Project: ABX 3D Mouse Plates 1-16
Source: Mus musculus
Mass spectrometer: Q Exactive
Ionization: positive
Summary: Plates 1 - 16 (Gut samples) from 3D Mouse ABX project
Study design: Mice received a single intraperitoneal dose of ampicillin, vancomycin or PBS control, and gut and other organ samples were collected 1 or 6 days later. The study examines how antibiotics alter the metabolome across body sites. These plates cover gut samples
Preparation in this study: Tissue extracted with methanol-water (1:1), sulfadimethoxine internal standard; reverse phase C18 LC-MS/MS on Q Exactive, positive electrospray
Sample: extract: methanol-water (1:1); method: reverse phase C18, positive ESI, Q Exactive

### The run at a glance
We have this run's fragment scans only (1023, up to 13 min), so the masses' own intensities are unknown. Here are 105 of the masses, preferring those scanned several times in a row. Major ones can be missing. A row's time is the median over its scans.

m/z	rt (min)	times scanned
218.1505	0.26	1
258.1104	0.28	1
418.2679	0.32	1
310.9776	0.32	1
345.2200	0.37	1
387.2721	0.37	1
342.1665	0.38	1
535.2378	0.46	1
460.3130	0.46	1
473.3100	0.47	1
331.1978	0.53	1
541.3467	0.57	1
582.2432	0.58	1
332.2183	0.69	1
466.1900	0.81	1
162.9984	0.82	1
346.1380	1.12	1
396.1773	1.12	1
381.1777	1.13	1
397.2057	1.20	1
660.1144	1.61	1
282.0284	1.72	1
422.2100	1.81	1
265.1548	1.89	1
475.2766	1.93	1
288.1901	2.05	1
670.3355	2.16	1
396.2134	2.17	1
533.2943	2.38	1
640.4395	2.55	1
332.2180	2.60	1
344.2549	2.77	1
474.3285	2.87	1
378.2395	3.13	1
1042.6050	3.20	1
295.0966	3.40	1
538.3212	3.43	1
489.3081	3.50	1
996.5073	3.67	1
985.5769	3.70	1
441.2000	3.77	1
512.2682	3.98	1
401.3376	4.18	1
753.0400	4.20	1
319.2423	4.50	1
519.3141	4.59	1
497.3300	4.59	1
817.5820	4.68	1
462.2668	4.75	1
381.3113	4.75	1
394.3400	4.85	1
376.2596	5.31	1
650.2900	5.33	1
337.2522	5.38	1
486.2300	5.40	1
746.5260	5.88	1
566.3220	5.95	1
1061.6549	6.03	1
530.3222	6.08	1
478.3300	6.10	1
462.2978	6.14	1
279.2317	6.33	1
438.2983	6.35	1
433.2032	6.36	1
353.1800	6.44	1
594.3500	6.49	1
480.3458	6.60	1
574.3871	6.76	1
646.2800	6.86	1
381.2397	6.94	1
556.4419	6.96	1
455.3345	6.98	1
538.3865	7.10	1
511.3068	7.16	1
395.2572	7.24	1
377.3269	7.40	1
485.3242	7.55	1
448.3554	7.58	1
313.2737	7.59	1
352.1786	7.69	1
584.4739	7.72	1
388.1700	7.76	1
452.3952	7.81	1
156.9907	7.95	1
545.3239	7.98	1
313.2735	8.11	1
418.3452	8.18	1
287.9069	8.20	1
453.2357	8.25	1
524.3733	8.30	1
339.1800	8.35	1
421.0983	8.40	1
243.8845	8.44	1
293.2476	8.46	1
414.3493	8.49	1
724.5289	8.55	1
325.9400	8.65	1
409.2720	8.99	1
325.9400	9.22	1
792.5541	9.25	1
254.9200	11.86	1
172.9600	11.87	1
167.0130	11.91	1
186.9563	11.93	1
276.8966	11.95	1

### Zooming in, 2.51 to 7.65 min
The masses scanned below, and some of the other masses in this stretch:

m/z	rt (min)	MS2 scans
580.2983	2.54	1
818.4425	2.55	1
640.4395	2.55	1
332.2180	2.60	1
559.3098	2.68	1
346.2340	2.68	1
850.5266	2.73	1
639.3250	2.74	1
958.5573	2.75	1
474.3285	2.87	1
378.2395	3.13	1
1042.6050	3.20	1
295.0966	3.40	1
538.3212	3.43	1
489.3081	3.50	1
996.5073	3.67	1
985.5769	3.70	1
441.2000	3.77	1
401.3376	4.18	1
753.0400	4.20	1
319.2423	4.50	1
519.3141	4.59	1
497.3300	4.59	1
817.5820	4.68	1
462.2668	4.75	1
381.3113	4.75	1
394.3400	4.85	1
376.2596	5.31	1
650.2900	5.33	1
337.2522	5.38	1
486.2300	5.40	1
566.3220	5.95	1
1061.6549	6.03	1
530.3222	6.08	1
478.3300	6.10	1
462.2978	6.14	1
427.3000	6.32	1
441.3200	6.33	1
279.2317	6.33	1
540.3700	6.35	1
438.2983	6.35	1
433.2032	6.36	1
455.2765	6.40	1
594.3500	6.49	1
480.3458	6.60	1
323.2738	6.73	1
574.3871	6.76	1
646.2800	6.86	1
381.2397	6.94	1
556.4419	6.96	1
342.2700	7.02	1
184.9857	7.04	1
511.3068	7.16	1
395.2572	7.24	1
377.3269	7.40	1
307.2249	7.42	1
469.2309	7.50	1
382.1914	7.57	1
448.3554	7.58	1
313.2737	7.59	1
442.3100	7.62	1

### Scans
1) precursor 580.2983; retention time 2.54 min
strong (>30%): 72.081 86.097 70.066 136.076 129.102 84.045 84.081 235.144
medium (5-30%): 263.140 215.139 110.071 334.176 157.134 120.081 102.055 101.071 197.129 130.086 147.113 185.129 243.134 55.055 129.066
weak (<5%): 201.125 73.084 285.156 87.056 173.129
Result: Tentative composition C25H43N5NaO9+. Another ion of the same compound would help confirm this. Confidence 0.57.
Peaks:
- m/z 55.055 C4H7+
- m/z 70.066 C4H8N+
- m/z 72.081 C4H10N+
- m/z 84.045 C4H6NO+
- m/z 84.081 C5H10N+
- m/z 86.097 C5H12N+
- m/z 87.056 C3H7N2O+
- m/z 101.071 C4H9N2O+
- m/z 102.055 C4H8NO2+
- m/z 110.071 C5H8N3+
- m/z 120.081 C8H10N+
- m/z 129.066 C5H9N2O2+
- m/z 129.102 C6H13N2O+
- m/z 130.086 C6H12NO2+
- m/z 136.076 C8H10NO+
- m/z 147.113 C6H15N2O2+
- m/z 157.134 C8H17N2O+
- m/z 173.129 C8H17N2O2+
- m/z 185.129 C9H17N2O2+
- m/z 197.129 C10H17N2O2+
- m/z 201.125 C12H18NaO+
- m/z 215.139 C10H19N2O3+
- m/z 235.144 C13H19N2O2+
- m/z 243.134 C11H19N2O4+
- m/z 285.156 C12H21N4O4+

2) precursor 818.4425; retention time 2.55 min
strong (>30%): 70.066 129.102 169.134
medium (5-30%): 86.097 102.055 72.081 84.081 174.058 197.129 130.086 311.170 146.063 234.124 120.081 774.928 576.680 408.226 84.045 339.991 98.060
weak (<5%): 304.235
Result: [M+H]+ of C38H59N9O11; a weak lead is CC(C)C(N)C(=O)NC(CC(=O)O)C(=O)N1CCCC1C(=O)NC(C(=O)NC(CC(N)=O)C(=O)NC(Cc1ccccc1)C(=O)NC(CCCCN)C(=O)O)C(C)C or something close to it. Confidence 0.58.
Peaks:
- m/z 70.066 C4H8N+
- m/z 72.081 C4H10N+
- m/z 84.045 C4H6NO+
- m/z 84.081 C5H10N+
- m/z 86.097 C5H12N+
- m/z 98.060 C5H8NO+
- m/z 102.055 C4H8NO2+
- m/z 120.081 C8H10N+
- m/z 129.102 C6H13N2O+
- m/z 130.086 C6H12NO2+
- m/z 169.134 C9H17N2O+
- m/z 197.129 C10H17N2O2+
- m/z 234.124 C12H16N3O2+
- m/z 304.235 C13H30N5O3+
- m/z 311.170 C13H27O8+

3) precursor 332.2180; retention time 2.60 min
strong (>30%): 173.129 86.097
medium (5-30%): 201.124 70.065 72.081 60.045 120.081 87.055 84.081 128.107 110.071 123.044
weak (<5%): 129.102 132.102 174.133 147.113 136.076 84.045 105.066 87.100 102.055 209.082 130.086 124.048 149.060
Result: Ion C15H30N3O5+, likely [M+H]+ of C15H29N3O5; structure open. Confidence 0.97. Class: Carboxylic acids and derivatives.
Possible structures for C15H29N3O5 [M+H]+ (probability):
- 0.16 Ser-Ile-Ile, CCC(C)C(NC(=O)C(NC(=O)C(N)CO)C(C)CC)C(=O)O
- 0.10 Ser-Ile-Leu, CCC(C)C(NC(=O)C(N)CO)C(=O)NC(CC(C)C)C(=O)O
- 0.04 Ser-Leu-Leu, CC(C)CC(NC(=O)C(CC(C)C)NC(=O)C(N)CO)C(=O)O
- 0.04 Ser-Leu-Ile, CCC(C)C(NC(=O)C(CC(C)C)NC(=O)C(N)CO)C(=O)O
- 0.66 something else
Peaks:
- m/z 60.045 C2H6NO+
- m/z 70.065 C4H8N+
- m/z 72.081 C4H10N+
- m/z 84.081 C5H10N+
- m/z 86.097 C5H12N+
- m/z 87.055 C3H7N2O+
- m/z 110.071 C5H8N3+
- m/z 120.081 C8H10N+
- m/z 123.044 C7H7O2+
- m/z 128.107 C7H14NO+
- m/z 129.102 C6H13N2O+
- m/z 173.129 C8H17N2O2+
- m/z 201.124 C9H17N2O3+

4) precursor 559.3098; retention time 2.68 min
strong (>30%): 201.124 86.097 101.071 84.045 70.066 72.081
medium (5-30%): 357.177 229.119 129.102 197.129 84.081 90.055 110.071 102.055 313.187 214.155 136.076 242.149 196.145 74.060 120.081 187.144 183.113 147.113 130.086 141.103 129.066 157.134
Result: Ion C24H43N6O9+, likely [M+H]+ of C24H42N6O9; structure open. Confidence 0.81.
Possible structures for C24H42N6O9 [M+H]+ (probability):
- 0.10 CC(C)CC(NC(=O)C(N)CC(=O)O)C(=O)NC(CCC(N)=O)C(=O)NC(CC(C)C)C(=O)NC(C)C(=O)O (in silico)
- 0.90 something else
Peaks:
- m/z 70.066 C4H8N+
- m/z 72.081 C4H10N+
- m/z 74.060 C3H8NO+
- m/z 84.045 C4H6NO+
- m/z 84.081 C5H10N+
- m/z 86.097 C5H12N+
- m/z 90.055 C3H8NO2+
- m/z 101.071 C4H9N2O+
- m/z 102.055 C4H8NO2+
- m/z 110.071 C5H8N3+
- m/z 120.081 C8H10N+
- m/z 129.066 C5H9N2O2+
- m/z 129.102 C6H13N2O+
- m/z 130.086 C6H12NO2+
- m/z 136.076 C8H10NO+
- m/z 141.103 C7H13N2O+
- m/z 147.113 C6H15N2O2+
- m/z 157.134 C8H17N2O+
- m/z 183.113 C9H15N2O2+
- m/z 187.144 C9H19N2O2+
- m/z 196.145 C10H18N3O+
- m/z 197.129 C10H17N2O2+
- m/z 201.124 C9H17N2O3+
- m/z 214.155 C10H20N3O2+
- m/z 229.119 C10H17N2O4+
- m/z 357.177 C15H25N4O6+

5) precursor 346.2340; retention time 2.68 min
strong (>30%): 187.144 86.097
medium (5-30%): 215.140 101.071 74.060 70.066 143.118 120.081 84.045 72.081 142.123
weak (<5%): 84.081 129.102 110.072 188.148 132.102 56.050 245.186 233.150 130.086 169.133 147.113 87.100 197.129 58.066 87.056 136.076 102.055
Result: Ion C16H32N3O5+, likely [M+H]+ of C16H31N3O5; structure open. Confidence 0.98. Class: Polypeptides.
Possible structures for C16H31N3O5 [M+H]+ (probability):
- 0.13 Thr-Ile-Ile, CCC(C)C(NC(=O)C(NC(=O)C(N)C(C)O)C(C)CC)C(=O)O
- 0.07 Thr-Ile-Leu, CCC(C)C(NC(=O)C(N)C(C)O)C(=O)NC(CC(C)C)C(=O)O
- 0.05 Thr-Leu-Ile, CCC(C)C(NC(=O)C(CC(C)C)NC(=O)C(N)C(C)O)C(=O)O
- 0.75 something else
Peaks:
- m/z 70.066 C4H8N+
- m/z 72.081 C4H10N+
- m/z 74.060 C3H8NO+
- m/z 84.045 C4H6NO+
- m/z 84.081 C5H10N+
- m/z 86.097 C5H12N+
- m/z 101.071 C4H9N2O+
- m/z 110.072 C5H8N3+
- m/z 120.081 C8H10N+
- m/z 129.102 C6H13N2O+
- m/z 142.123 C8H16NO+
- m/z 143.118 C7H15N2O+
- m/z 187.144 C9H19N2O2+
- m/z 215.140 C10H19N2O3+

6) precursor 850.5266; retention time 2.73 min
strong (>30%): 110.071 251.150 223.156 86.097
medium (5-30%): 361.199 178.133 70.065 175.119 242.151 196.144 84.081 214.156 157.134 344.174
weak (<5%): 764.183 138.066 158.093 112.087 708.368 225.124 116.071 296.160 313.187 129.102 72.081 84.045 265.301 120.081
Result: Low-mass fragments fit 157.134 C8H17N2O+, 110.071 C5H8N3+, 86.097 C5H12N+, 84.081 C5H10N+, 70.065 C4H8N+. Commonly read as 110.071 (histidine immonium), 86.097 (leucine or isoleucine immonium), 70.065 (proline immonium), though other structures fit. No confident formula. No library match.

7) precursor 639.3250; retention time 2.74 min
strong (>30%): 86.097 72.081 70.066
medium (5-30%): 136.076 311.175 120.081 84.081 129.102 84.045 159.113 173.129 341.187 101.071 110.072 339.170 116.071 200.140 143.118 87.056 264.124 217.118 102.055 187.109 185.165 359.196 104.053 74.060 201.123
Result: Ion C30H47N4O11+, likely [M+H]+ of C30H46N4O11; structure open. A better scan would help confirm this. Confidence 0.70.
Peaks:
- m/z 70.066 C4H8N+
- m/z 72.081 C4H10N+
- m/z 74.060 C3H8NO+
- m/z 84.045 C4H6NO+
- m/z 84.081 C5H10N+
- m/z 86.097 C5H12N+
- m/z 87.056 C3H7N2O+
- m/z 101.071 C4H9N2O+
- m/z 102.055 C4H8NO2+
- m/z 110.072 C5H8N3+
- m/z 116.071 C5H10NO2+
- m/z 120.081 C8H10N+
- m/z 129.102 C6H13N2O+
- m/z 136.076 C8H10NO+
- m/z 143.118 C7H15N2O+
- m/z 159.113 C7H15N2O2+
- m/z 173.129 C8H17N2O2+
- m/z 185.165 C10H21N2O+
- m/z 187.109 C8H15N2O3+
- m/z 200.140 C9H18N3O2+
- m/z 201.123 C9H17N2O3+
- m/z 217.118 C9H17N2O4+
- m/z 264.124 C14H18NO4+
- m/z 311.175 C19H23N2O2+
- m/z 339.170 C20H23N2O3+
- m/z 341.187 C20H25N2O3+
- m/z 359.196 C20H27N2O4+

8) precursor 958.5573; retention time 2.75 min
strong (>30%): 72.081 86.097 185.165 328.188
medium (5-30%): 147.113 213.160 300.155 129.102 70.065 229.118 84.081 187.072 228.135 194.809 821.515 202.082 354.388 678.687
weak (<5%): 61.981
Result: Ion C42H76N11O14+, likely [M+H]+ of C42H75N11O14; structure open. Confidence 0.87. Class: Carboxylic acids and derivatives.
Peaks:
- m/z 70.065 C4H8N+
- m/z 72.081 C4H10N+
- m/z 84.081 C5H10N+
- m/z 86.097 C5H12N+
- m/z 129.102 C6H13N2O+
- m/z 147.113 C6H15N2O2+
- m/z 185.165 C10H21N2O+
- m/z 202.082 C7H12N3O4+
- m/z 213.160 C11H21N2O2+
- m/z 228.135 C10H18N3O3+
- m/z 229.118 C10H17N2O4+
- m/z 300.155 C13H22N3O5+

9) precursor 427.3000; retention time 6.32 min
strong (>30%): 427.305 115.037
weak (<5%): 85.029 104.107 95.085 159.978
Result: Low-mass fragments fit 104.107 C5H14NO+, 95.085 C7H11+, 85.029 C4H5O2+. No confident formula. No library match.

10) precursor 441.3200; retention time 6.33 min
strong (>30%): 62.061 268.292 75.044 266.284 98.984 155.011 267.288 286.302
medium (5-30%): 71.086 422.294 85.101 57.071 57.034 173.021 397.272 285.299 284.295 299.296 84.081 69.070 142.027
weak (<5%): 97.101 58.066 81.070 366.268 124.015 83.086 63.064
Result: Low-mass fragments fit 85.101 C6H13+, 84.081 C5H10N+, 75.044 C3H7O2+, 71.086 C5H11+, 69.070 C5H9+, 62.061 C2H8NO+, 57.071 C4H9+, 57.034 C3H5O+. No confident formula. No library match.

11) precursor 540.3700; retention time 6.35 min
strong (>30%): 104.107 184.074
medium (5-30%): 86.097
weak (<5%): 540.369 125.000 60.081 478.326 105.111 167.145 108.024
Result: Low-mass fragments fit 104.107 C5H14NO+, 86.097 C5H12N+. Commonly read as 104.107 (choline), though other structures fit. Ranked ion formulas (unconfirmed): C33H50NO5+, score 0.23. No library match.

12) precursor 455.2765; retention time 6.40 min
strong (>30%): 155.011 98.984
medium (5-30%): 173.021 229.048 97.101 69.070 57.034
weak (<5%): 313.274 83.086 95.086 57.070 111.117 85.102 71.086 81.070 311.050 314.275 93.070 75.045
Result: A weak lead: LPG O-15:1, C21H43O8P, [M+H]+. Confidence 0.51.
Peaks:
- m/z 57.034 C3H5O+
- m/z 69.070 C5H9+
- m/z 83.086 C6H11+
- m/z 97.101 C7H13+
- m/z 98.984 H4O4P+
- m/z 155.011 C3H8O5P+
- m/z 173.021 C3H10O6P+
- m/z 229.048 C6H14O7P+
- m/z 313.274 C19H37O3+

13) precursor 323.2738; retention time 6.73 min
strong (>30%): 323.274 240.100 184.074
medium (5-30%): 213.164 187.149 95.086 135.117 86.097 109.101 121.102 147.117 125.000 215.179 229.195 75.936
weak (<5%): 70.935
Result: Low-mass fragments fit 147.117 C11H15+, 135.117 C10H15+, 121.102 C9H13+, 109.101 C8H13+, 95.086 C7H11+, 86.097 C5H12N+. No confident formula. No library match.

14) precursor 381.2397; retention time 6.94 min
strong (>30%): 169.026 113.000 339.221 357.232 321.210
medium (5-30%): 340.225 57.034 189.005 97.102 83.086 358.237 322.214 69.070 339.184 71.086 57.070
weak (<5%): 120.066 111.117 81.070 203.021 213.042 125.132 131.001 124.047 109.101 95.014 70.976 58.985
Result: Tentative composition C23H34NaO3+. Another ion of the same compound would help confirm this. Confidence 0.62.
Peaks:
- m/z 57.034 C3H5O+
- m/z 57.070 C4H9+
- m/z 69.070 C5H9+
- m/z 71.086 C5H11+
- m/z 81.070 C6H9+
- m/z 83.086 C6H11+
- m/z 97.102 C7H13+
- m/z 111.117 C8H15+
- m/z 169.026 C9H6NaO2+

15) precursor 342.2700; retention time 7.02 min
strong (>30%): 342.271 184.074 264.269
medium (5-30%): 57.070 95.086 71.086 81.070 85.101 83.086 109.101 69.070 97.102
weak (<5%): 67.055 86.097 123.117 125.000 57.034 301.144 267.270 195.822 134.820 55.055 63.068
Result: Low-mass fragments fit 123.117 C9H15+, 109.101 C8H13+, 97.102 C7H13+, 95.086 C7H11+, 86.097 C5H12N+, 85.101 C6H13+, 83.086 C6H11+, 81.070 C6H9+, 71.086 C5H11+, 69.070 C5H9+, 67.055 C5H7+, 57.070 C4H9+, 57.034 C3H5O+. No confident formula. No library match.

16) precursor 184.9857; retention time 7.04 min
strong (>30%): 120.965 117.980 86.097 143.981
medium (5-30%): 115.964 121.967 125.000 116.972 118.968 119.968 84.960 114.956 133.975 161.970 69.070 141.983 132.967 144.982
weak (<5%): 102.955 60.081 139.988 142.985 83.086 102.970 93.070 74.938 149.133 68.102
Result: Likely inorganic or metal-containing ion. Confidence 0.80.

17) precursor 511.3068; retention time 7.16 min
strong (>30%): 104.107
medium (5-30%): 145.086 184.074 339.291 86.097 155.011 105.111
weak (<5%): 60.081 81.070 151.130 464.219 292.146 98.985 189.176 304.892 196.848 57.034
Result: Low-mass fragments fit 145.086 C7H13O3+, 104.107 C5H14NO+, 86.097 C5H12N+. Commonly read as 104.107 (choline), though other structures fit. No confident formula. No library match.

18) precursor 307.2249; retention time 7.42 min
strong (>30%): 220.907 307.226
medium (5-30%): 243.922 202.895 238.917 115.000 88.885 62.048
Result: Tentative composition C17H32NaO3+. Another ion of the same compound would help confirm this. Much of the strong signal is not assigned to this ion.

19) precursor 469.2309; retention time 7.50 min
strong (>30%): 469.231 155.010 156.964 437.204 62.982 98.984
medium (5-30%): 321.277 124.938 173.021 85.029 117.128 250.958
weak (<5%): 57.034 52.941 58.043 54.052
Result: Low-mass fragments fit 85.029 C4H5O2+, 57.034 C3H5O+. No confident formula. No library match.

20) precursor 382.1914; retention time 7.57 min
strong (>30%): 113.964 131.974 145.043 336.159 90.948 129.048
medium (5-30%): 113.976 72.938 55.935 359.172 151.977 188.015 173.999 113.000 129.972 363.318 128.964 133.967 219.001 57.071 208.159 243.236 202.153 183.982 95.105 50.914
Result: Probably not a sample metabolite as such: iron adduct ion, FeC18H34N2O3+. Confidence 0.76.

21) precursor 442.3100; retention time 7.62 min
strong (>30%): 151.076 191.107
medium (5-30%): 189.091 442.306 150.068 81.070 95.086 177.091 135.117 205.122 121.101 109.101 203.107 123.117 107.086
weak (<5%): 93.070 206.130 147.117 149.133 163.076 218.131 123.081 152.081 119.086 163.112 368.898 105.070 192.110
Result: Low-mass fragments fit 135.117 C10H15+, 123.117 C9H15+, 121.101 C9H13+, 109.101 C8H13+, 107.086 C8H11+, 95.086 C7H11+, 81.070 C6H9+. Ranked ion formulas (unconfirmed): C23H44N3O3S+, score 0.31. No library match.

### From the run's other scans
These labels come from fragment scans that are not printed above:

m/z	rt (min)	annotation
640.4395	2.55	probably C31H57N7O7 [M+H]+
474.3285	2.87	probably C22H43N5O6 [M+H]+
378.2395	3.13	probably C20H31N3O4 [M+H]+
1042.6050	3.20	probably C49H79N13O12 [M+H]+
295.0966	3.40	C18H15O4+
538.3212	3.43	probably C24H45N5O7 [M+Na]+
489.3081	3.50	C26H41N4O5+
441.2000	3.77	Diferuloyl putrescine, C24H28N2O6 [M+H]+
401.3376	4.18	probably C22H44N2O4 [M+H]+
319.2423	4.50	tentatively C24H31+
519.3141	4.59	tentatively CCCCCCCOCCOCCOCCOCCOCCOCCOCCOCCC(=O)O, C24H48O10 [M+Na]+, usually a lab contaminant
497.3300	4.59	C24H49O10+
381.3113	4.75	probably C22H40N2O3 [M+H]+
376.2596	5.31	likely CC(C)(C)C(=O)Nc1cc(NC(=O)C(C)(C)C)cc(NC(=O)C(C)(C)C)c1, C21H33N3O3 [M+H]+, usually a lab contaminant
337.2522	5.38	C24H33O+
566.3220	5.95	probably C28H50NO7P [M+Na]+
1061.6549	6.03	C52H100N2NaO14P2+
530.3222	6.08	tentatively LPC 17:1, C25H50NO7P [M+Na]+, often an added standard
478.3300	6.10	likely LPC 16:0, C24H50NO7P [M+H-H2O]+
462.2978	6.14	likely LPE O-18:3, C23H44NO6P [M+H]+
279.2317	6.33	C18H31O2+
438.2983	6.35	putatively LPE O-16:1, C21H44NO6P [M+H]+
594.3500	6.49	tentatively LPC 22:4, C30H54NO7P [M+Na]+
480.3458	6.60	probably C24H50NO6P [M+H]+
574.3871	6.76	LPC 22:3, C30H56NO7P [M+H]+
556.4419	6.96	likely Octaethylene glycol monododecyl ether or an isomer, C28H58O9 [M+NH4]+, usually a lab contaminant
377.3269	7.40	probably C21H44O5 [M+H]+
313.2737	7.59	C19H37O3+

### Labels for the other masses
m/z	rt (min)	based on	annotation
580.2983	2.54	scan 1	tentatively C25H43N5NaO9+
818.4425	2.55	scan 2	tentatively CC(C)C(N)C(=O)NC(CC(=O)O)C(=O)N1CCCC1C(=O)NC(C(=O)NC(CC(N)=O)C(=O)NC(Cc1ccccc1)C(=O)NC(CCCCN)C(=O)O)C(C)C or an isomer, C38H59N9O11 [M+H]+
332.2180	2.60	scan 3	probably C15H29N3O5 [M+H]+
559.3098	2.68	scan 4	probably C24H42N6O9 [M+H]+
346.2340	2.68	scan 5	probably C16H31N3O5 [M+H]+
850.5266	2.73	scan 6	unlabelled
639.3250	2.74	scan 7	probably C30H46N4O11 [M+H]+
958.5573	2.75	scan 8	probably C42H75N11O14 [M+H]+
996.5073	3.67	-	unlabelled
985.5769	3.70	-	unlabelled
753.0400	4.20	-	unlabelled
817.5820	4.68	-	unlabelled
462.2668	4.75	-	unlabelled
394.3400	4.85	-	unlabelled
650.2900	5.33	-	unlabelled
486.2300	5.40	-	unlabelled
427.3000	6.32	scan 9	unlabelled
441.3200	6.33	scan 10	unlabelled
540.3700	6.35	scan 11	unlabelled
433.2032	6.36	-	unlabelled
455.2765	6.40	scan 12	tentatively LPG O-15:1, C21H43O8P [M+H]+
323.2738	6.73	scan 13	unlabelled
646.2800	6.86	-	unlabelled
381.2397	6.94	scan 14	tentatively C23H34NaO3+
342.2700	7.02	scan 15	unlabelled
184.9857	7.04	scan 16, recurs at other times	probably an inorganic or metal-containing ion (perhaps background, or a peak's tail)
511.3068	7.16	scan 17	unlabelled
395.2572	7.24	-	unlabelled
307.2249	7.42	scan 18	tentatively C17H32NaO3+ (the spectrum may be mixed)
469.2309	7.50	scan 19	unlabelled
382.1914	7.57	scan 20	probably an iron adduct ion
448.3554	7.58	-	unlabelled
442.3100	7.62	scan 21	unlabelled